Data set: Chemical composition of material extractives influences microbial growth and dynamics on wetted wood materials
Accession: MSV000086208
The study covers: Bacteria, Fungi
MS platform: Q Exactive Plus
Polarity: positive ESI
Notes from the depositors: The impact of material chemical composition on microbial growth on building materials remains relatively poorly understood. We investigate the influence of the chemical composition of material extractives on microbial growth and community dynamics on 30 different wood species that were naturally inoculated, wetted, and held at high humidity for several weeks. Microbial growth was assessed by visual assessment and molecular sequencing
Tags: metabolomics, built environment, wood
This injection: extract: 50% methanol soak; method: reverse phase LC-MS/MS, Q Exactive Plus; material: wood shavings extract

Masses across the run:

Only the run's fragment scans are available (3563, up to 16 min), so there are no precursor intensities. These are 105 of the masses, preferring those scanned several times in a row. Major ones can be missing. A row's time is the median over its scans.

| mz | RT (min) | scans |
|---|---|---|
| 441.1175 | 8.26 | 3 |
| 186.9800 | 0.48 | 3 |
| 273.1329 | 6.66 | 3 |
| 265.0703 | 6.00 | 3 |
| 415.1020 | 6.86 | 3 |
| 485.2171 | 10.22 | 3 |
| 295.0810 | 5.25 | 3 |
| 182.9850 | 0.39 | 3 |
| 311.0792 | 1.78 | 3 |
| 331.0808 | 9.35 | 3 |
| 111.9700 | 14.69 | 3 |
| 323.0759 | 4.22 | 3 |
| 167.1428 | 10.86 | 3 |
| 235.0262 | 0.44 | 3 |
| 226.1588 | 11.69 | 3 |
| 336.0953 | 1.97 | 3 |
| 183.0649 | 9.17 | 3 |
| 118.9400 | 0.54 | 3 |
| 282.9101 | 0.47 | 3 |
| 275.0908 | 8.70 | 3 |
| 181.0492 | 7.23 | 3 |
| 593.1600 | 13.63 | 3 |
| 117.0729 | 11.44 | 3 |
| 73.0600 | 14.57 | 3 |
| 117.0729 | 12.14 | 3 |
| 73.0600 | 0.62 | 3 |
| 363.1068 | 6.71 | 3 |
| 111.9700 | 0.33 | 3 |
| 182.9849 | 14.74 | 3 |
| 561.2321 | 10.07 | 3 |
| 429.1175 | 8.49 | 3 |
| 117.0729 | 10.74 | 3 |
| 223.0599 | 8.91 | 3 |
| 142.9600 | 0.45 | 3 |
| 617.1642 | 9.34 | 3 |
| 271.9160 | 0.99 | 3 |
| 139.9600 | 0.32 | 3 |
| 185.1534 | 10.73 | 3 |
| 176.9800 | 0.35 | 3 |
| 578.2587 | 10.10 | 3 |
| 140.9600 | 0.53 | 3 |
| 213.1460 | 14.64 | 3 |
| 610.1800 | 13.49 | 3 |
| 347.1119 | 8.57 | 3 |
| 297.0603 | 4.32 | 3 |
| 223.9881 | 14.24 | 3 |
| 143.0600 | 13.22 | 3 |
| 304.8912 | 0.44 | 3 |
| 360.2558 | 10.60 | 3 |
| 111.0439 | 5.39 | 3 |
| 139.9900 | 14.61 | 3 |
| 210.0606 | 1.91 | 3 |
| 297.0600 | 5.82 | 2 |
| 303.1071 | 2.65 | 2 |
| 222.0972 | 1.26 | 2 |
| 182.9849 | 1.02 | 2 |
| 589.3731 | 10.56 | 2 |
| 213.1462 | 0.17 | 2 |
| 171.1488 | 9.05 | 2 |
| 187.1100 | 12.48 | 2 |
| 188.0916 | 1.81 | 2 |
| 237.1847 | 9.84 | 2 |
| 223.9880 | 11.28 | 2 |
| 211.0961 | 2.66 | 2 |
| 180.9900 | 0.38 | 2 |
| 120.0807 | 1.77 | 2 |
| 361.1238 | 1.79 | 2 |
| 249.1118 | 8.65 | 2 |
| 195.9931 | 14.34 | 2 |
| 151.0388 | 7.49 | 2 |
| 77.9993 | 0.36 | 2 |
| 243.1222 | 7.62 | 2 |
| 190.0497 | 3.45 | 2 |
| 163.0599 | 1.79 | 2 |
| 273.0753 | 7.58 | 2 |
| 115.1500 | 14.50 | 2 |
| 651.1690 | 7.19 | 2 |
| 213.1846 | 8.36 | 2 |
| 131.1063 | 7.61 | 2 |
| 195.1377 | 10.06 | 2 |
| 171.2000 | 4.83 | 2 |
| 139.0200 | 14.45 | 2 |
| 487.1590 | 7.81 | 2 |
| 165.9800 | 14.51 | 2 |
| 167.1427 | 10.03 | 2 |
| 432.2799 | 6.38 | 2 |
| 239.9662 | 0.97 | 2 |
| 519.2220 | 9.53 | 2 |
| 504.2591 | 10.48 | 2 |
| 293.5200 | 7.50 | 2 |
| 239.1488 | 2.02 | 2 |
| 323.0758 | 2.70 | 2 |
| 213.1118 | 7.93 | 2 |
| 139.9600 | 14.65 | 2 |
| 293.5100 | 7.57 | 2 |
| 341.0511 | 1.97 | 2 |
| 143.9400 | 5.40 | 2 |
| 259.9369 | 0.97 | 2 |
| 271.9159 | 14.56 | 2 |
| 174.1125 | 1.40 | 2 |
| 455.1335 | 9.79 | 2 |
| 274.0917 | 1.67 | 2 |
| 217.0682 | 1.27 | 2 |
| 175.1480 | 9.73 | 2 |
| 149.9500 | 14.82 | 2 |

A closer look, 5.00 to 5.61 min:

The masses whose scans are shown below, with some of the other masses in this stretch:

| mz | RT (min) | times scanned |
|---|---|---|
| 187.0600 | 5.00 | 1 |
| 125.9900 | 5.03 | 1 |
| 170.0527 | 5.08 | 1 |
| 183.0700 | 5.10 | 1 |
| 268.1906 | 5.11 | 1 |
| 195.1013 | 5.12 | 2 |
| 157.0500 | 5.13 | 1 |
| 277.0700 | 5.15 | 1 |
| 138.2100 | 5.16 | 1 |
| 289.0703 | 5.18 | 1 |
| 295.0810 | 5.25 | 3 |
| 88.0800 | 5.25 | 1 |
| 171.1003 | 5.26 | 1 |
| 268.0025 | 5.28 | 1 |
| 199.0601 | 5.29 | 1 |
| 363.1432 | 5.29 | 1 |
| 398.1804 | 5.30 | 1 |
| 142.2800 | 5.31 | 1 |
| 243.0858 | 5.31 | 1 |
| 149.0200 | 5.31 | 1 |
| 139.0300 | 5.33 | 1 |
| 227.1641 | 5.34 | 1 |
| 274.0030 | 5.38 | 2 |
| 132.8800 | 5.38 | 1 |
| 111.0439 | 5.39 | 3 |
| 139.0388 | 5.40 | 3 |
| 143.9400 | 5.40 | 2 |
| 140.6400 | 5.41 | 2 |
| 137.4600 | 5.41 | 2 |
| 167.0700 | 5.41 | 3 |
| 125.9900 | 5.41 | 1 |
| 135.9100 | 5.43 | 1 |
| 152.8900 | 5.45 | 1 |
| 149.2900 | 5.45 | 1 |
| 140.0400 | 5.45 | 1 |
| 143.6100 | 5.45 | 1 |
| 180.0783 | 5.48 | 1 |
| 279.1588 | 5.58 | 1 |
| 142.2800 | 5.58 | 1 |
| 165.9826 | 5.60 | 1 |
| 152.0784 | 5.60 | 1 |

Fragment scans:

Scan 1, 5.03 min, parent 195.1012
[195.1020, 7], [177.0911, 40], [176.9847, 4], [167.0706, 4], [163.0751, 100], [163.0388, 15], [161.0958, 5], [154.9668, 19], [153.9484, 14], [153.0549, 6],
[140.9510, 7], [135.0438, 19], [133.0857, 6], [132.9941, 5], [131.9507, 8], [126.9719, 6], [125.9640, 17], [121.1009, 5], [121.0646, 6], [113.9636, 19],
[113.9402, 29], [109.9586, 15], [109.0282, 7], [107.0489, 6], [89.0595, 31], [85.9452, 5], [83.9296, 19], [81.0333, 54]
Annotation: Likely formula C11H14O3 ([M+H]+, ion C11H15O3+).
Peak formulas, by exact mass: 195.1020 C11H15O3+ precursor; 177.0911 C11H13O2+ (loss of H2O); 167.0706 C9H11O3+ (loss of C2H4); 163.0751 C10H11O2+ (loss of CH4O); 153.0549 C8H9O3+ (loss of C3H6); 135.0438 C8H7O2+ (loss of C3H8O); 121.1009 C9H13+ (loss of C2H2O3); 121.0646 C8H9O+ (loss of C3H6O2); 109.0282 C6H5O2+ (loss of C5H10O); 107.0489 C7H7O+ (loss of C4H8O2); 81.0333 C5H5O+

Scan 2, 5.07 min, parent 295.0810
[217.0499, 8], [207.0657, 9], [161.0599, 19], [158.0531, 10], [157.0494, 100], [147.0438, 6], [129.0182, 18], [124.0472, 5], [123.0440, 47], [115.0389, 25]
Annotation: Ion formula C14H15O7+; adduct and structure open.
Peak formulas, by exact mass: 217.0499 C12H9O4+ (loss of C2H6O3); 207.0657 C11H11O4+ (loss of C3H4O3); 161.0599 C10H9O2+; 157.0494 C7H9O4+; 147.0438 C9H7O2+; 129.0182 C5H5O4+; 123.0440 C7H7O2+; 115.0389 C5H7O3+

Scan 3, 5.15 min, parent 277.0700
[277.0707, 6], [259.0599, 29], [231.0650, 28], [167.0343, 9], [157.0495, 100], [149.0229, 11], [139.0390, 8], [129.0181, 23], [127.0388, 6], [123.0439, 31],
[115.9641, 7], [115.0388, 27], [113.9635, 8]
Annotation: Likely formula C14H12O6 ([M+H]+, ion C14H13O6+).
Peak formulas, by exact mass: 277.0707 C14H13O6+ precursor; 259.0599 C14H11O5+ (loss of H2O); 231.0650 C13H11O4+ (loss of CH2O2); 167.0343 C8H7O4+; 157.0495 C7H9O4+; 149.0229 C8H5O3+; 139.0390 C7H7O3+; 129.0181 C5H5O4+; 127.0388 C6H7O3+; 123.0439 C7H7O2+; 115.0388 C5H7O3+

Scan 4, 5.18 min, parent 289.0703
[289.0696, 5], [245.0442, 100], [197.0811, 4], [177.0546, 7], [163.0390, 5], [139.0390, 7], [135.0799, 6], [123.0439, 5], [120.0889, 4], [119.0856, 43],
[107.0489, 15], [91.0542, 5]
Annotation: Likely formula C15H12O6 ([M+H]+, ion C15H13O6+).
Peak formulas, by exact mass: 289.0696 C15H13O6+ precursor; 245.0442 C13H9O5+ (loss of C2H4O); 177.0546 C10H9O3+; 163.0390 C9H7O3+; 139.0390 C7H7O3+; 123.0439 C7H7O2+; 107.0489 C7H7O+; 91.0542 C7H7+

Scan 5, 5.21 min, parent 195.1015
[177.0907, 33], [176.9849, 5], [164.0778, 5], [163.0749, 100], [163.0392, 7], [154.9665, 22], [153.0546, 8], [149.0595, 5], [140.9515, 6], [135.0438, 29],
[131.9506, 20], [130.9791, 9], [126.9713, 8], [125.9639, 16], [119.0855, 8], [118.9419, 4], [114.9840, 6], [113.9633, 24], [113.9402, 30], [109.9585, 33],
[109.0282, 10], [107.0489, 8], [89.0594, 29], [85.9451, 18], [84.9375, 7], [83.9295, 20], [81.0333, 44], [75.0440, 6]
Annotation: Likely formula C11H14O3 ([M+H]+, ion C11H15O3+).
Peak formulas, by exact mass: 177.0907 C11H13O2+ (loss of H2O); 163.0749 C10H11O2+ (loss of CH4O); 153.0546 C8H9O3+ (loss of C3H6); 149.0595 C9H9O2+ (loss of C2H6O); 135.0438 C8H7O2+ (loss of C3H8O); 119.0855 C9H11+ (loss of C2H4O3); 109.0282 C6H5O2+ (loss of C5H10O); 107.0489 C7H7O+ (loss of C4H8O2); 81.0333 C5H5O+; 75.0440 C3H7O2+

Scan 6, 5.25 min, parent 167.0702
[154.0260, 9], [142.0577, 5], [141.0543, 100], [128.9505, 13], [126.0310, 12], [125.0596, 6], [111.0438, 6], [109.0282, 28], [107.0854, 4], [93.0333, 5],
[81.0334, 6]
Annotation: Ion formula C9H11O3+; adduct and structure open.
Peak formulas, by exact mass: 141.0543 C7H9O3+ (loss of C2H2); 126.0310 C6H6O3+•; 125.0596 C7H9O2+ (loss of C2H2O); 111.0438 C6H7O2+ (loss of C3H4O); 109.0282 C6H5O2+ (loss of C3H6O); 93.0333 C6H5O+ (loss of C3H6O2); 81.0334 C5H5O+ (loss of C4H6O2)

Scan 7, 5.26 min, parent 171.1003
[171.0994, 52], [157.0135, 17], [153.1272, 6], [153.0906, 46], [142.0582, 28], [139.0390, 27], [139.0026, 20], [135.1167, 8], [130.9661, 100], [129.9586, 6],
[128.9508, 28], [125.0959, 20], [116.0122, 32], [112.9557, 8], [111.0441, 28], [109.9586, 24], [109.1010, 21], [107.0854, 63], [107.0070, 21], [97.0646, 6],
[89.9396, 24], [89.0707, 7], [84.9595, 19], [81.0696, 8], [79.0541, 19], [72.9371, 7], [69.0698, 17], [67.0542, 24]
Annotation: Precursor loses H2O to 153.0906, CH2O2 to 125.0959, CH2O2 + H2O to 107.0854. Low-mass fragments fit 111.0441 C6H7O2+, 109.1010 C8H13+, 107.0854 C8H11+, 81.0696 C6H9+, 79.0541 C6H7+, 69.0698 C5H9+, 67.0542 C5H7+.

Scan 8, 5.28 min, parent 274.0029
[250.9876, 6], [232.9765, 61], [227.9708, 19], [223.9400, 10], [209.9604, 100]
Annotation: Likely inorganic or metal-containing ion.

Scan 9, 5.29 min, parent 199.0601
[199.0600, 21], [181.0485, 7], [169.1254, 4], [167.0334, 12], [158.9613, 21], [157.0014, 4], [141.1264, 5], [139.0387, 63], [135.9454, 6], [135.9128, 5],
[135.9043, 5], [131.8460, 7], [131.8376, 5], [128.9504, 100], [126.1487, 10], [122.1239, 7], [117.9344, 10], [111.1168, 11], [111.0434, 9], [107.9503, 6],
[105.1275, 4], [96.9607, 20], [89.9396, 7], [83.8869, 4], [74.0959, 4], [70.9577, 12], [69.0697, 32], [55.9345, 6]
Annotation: Likely formula C9H10O5 ([M+H]+, ion C9H11O5+). Much of the strong signal is not assigned to this ion.

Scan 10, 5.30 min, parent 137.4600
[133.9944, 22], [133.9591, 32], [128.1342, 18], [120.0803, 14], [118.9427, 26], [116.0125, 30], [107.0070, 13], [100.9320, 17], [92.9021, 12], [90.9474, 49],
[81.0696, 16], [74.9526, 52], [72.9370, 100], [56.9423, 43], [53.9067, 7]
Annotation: No confident match or formula.

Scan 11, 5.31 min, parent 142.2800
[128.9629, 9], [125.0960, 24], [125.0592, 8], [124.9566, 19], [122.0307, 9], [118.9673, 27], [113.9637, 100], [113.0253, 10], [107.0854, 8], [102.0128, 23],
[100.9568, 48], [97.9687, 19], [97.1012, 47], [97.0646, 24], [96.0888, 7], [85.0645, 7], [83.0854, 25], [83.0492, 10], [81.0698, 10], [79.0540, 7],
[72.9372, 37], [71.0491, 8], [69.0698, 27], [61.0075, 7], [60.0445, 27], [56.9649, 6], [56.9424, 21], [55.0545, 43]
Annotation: No confident match or formula.

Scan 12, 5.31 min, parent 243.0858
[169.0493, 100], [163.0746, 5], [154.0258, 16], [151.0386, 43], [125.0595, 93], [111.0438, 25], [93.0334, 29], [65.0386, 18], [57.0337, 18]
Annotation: Likely formula C11H14O6 ([M+H]+, ion C11H15O6+). Likely class: Benzene and substituted derivatives.
Peak formulas, by exact mass: 169.0493 C8H9O4+ (loss of C3H6O2); 163.0746 C10H11O2+ (loss of CH4O4); 154.0258 C7H6O4+•; 151.0386 C8H7O3+ (loss of C3H8O3); 125.0595 C7H9O2+; 111.0438 C6H7O2+; 93.0334 C6H5O+; 65.0386 C5H5+; 57.0337 C3H5O+
Ranked candidates for C11H14O6 [M+H]+: 0.06 4-(1,3-dihydroxypropan-2-yloxy)-3-methoxybenzoic acid, COc1cc(C(=O)O)ccc1OC(CO)CO; 0.04 4-(2,3-dihydroxypropoxy)-3-methoxybenzoic acid, COc1cc(C(=O)O)ccc1OCC(O)CO; 0.90 something else

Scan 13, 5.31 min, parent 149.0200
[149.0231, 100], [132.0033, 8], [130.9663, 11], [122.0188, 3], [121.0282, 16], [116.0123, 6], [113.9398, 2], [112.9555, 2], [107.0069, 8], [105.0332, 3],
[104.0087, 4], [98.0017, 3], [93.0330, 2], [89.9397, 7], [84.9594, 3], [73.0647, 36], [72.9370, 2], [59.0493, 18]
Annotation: Unknown.

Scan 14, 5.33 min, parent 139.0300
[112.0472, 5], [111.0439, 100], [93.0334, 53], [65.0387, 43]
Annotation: Low-mass fragments fit 65.0387 C5H5+.

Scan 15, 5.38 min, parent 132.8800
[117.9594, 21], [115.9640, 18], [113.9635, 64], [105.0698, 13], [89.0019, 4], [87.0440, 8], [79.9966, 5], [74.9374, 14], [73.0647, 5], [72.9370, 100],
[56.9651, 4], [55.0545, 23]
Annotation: No annotation.

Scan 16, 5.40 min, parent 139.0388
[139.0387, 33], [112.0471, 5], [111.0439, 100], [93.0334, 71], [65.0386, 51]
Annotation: Ion formula C7H7O3+; adduct and structure open.
Peak formulas, by exact mass: 139.0387 C7H7O3+ precursor; 111.0439 C6H7O2+ (loss of CO); 93.0334 C6H5O+ (loss of CH2O2); 65.0386 C5H5+ (loss of C2H2O3)

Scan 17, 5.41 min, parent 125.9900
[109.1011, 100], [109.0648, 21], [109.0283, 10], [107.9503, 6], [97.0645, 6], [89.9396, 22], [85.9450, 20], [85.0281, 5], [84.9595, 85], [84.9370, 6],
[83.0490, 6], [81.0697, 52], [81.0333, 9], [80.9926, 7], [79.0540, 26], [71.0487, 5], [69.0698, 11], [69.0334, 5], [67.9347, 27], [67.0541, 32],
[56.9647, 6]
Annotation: Unassigned.

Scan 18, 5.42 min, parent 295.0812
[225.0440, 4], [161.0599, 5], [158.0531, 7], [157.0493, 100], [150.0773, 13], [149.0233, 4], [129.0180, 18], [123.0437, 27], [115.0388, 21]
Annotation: Ion formula C14H15O7+; adduct and structure open.
Peak formulas, by exact mass: 161.0599 C10H9O2+; 157.0493 C7H9O4+; 149.0233 C8H5O3+; 129.0180 C5H5O4+; 123.0437 C7H7O2+; 115.0388 C5H7O3+

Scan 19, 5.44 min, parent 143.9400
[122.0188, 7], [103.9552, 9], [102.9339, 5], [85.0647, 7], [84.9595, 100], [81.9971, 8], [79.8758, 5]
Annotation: Likely inorganic or metal-containing ion.

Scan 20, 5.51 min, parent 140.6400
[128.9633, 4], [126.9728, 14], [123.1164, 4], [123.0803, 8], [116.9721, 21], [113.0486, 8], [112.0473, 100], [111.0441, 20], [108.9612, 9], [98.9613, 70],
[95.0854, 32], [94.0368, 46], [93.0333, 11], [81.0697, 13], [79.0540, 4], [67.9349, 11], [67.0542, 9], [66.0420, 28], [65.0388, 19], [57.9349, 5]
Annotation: Unknown.

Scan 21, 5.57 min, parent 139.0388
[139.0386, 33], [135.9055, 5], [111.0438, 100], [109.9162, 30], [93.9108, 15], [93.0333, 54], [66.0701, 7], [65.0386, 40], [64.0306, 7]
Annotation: Likely formula C7H6O3 ([M+H]+, ion C7H7O3+).
Peak formulas, by exact mass: 139.0386 C7H7O3+ precursor; 111.0438 C6H7O2+ (loss of CO); 93.0333 C6H5O+ (loss of CH2O2); 65.0386 C5H5+ (loss of C2H2O3)
Ranked candidates for C7H6O3 [M+H]+: 0.13 3,4-Dihydroxybenzaldehyde, O=Cc1ccc(O)c(O)c1; 0.04 2,5-Dihydroxybenzaldehyde, O=Cc1cc(O)ccc1O; 0.04 2,3-Dihydroxybenzaldehyde, O=Cc1cccc(O)c1O; 0.04 5,6-dihydro-4H-cyclopenta[c]furan-1,3-dione, O=C1OC(=O)C2=C1CCC2; 0.75 something else

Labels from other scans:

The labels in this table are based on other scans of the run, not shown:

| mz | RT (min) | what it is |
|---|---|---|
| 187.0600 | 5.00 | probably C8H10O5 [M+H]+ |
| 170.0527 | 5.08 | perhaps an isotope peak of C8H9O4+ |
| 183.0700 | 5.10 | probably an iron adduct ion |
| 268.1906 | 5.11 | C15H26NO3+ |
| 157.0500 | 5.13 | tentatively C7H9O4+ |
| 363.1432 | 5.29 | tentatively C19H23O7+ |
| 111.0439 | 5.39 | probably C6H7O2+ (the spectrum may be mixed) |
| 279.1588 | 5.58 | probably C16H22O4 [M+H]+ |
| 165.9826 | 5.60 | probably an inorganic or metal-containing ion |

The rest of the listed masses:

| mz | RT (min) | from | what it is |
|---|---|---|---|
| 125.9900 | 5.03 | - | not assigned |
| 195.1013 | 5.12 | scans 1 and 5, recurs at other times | probably C11H14O3 [M+H]+ (perhaps background, or a peak's tail) |
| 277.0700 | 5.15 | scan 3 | probably C14H12O6 [M+H]+ |
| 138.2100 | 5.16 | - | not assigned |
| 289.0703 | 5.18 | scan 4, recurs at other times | probably C15H12O6 [M+H]+ (perhaps background, or a peak's tail) |
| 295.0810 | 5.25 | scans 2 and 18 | C14H15O7+ |
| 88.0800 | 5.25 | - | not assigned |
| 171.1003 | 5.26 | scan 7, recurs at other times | not assigned (perhaps background, or a peak's tail) |
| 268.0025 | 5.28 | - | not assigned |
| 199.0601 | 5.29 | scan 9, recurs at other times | probably C9H10O5 [M+H]+ (the spectrum may be mixed) (perhaps background, or a peak's tail) |
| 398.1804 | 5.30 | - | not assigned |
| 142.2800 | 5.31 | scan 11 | not assigned |
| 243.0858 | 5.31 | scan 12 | probably C11H14O6 [M+H]+ |
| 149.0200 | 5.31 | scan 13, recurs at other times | not assigned (perhaps background, or a peak's tail) |
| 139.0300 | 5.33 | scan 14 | not assigned |
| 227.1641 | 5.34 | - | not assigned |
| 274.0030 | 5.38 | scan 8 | probably an inorganic or metal-containing ion |
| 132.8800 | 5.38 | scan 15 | not assigned |
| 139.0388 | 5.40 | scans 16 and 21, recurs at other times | probably C7H6O3 [M+H]+ (perhaps background, or a peak's tail) |
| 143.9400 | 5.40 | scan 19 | probably an inorganic or metal-containing ion |
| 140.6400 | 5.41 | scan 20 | not assigned |
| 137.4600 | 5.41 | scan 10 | not assigned |
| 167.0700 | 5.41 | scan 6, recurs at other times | C9H11O3+ (perhaps background, or a peak's tail) |
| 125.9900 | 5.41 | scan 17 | not assigned |
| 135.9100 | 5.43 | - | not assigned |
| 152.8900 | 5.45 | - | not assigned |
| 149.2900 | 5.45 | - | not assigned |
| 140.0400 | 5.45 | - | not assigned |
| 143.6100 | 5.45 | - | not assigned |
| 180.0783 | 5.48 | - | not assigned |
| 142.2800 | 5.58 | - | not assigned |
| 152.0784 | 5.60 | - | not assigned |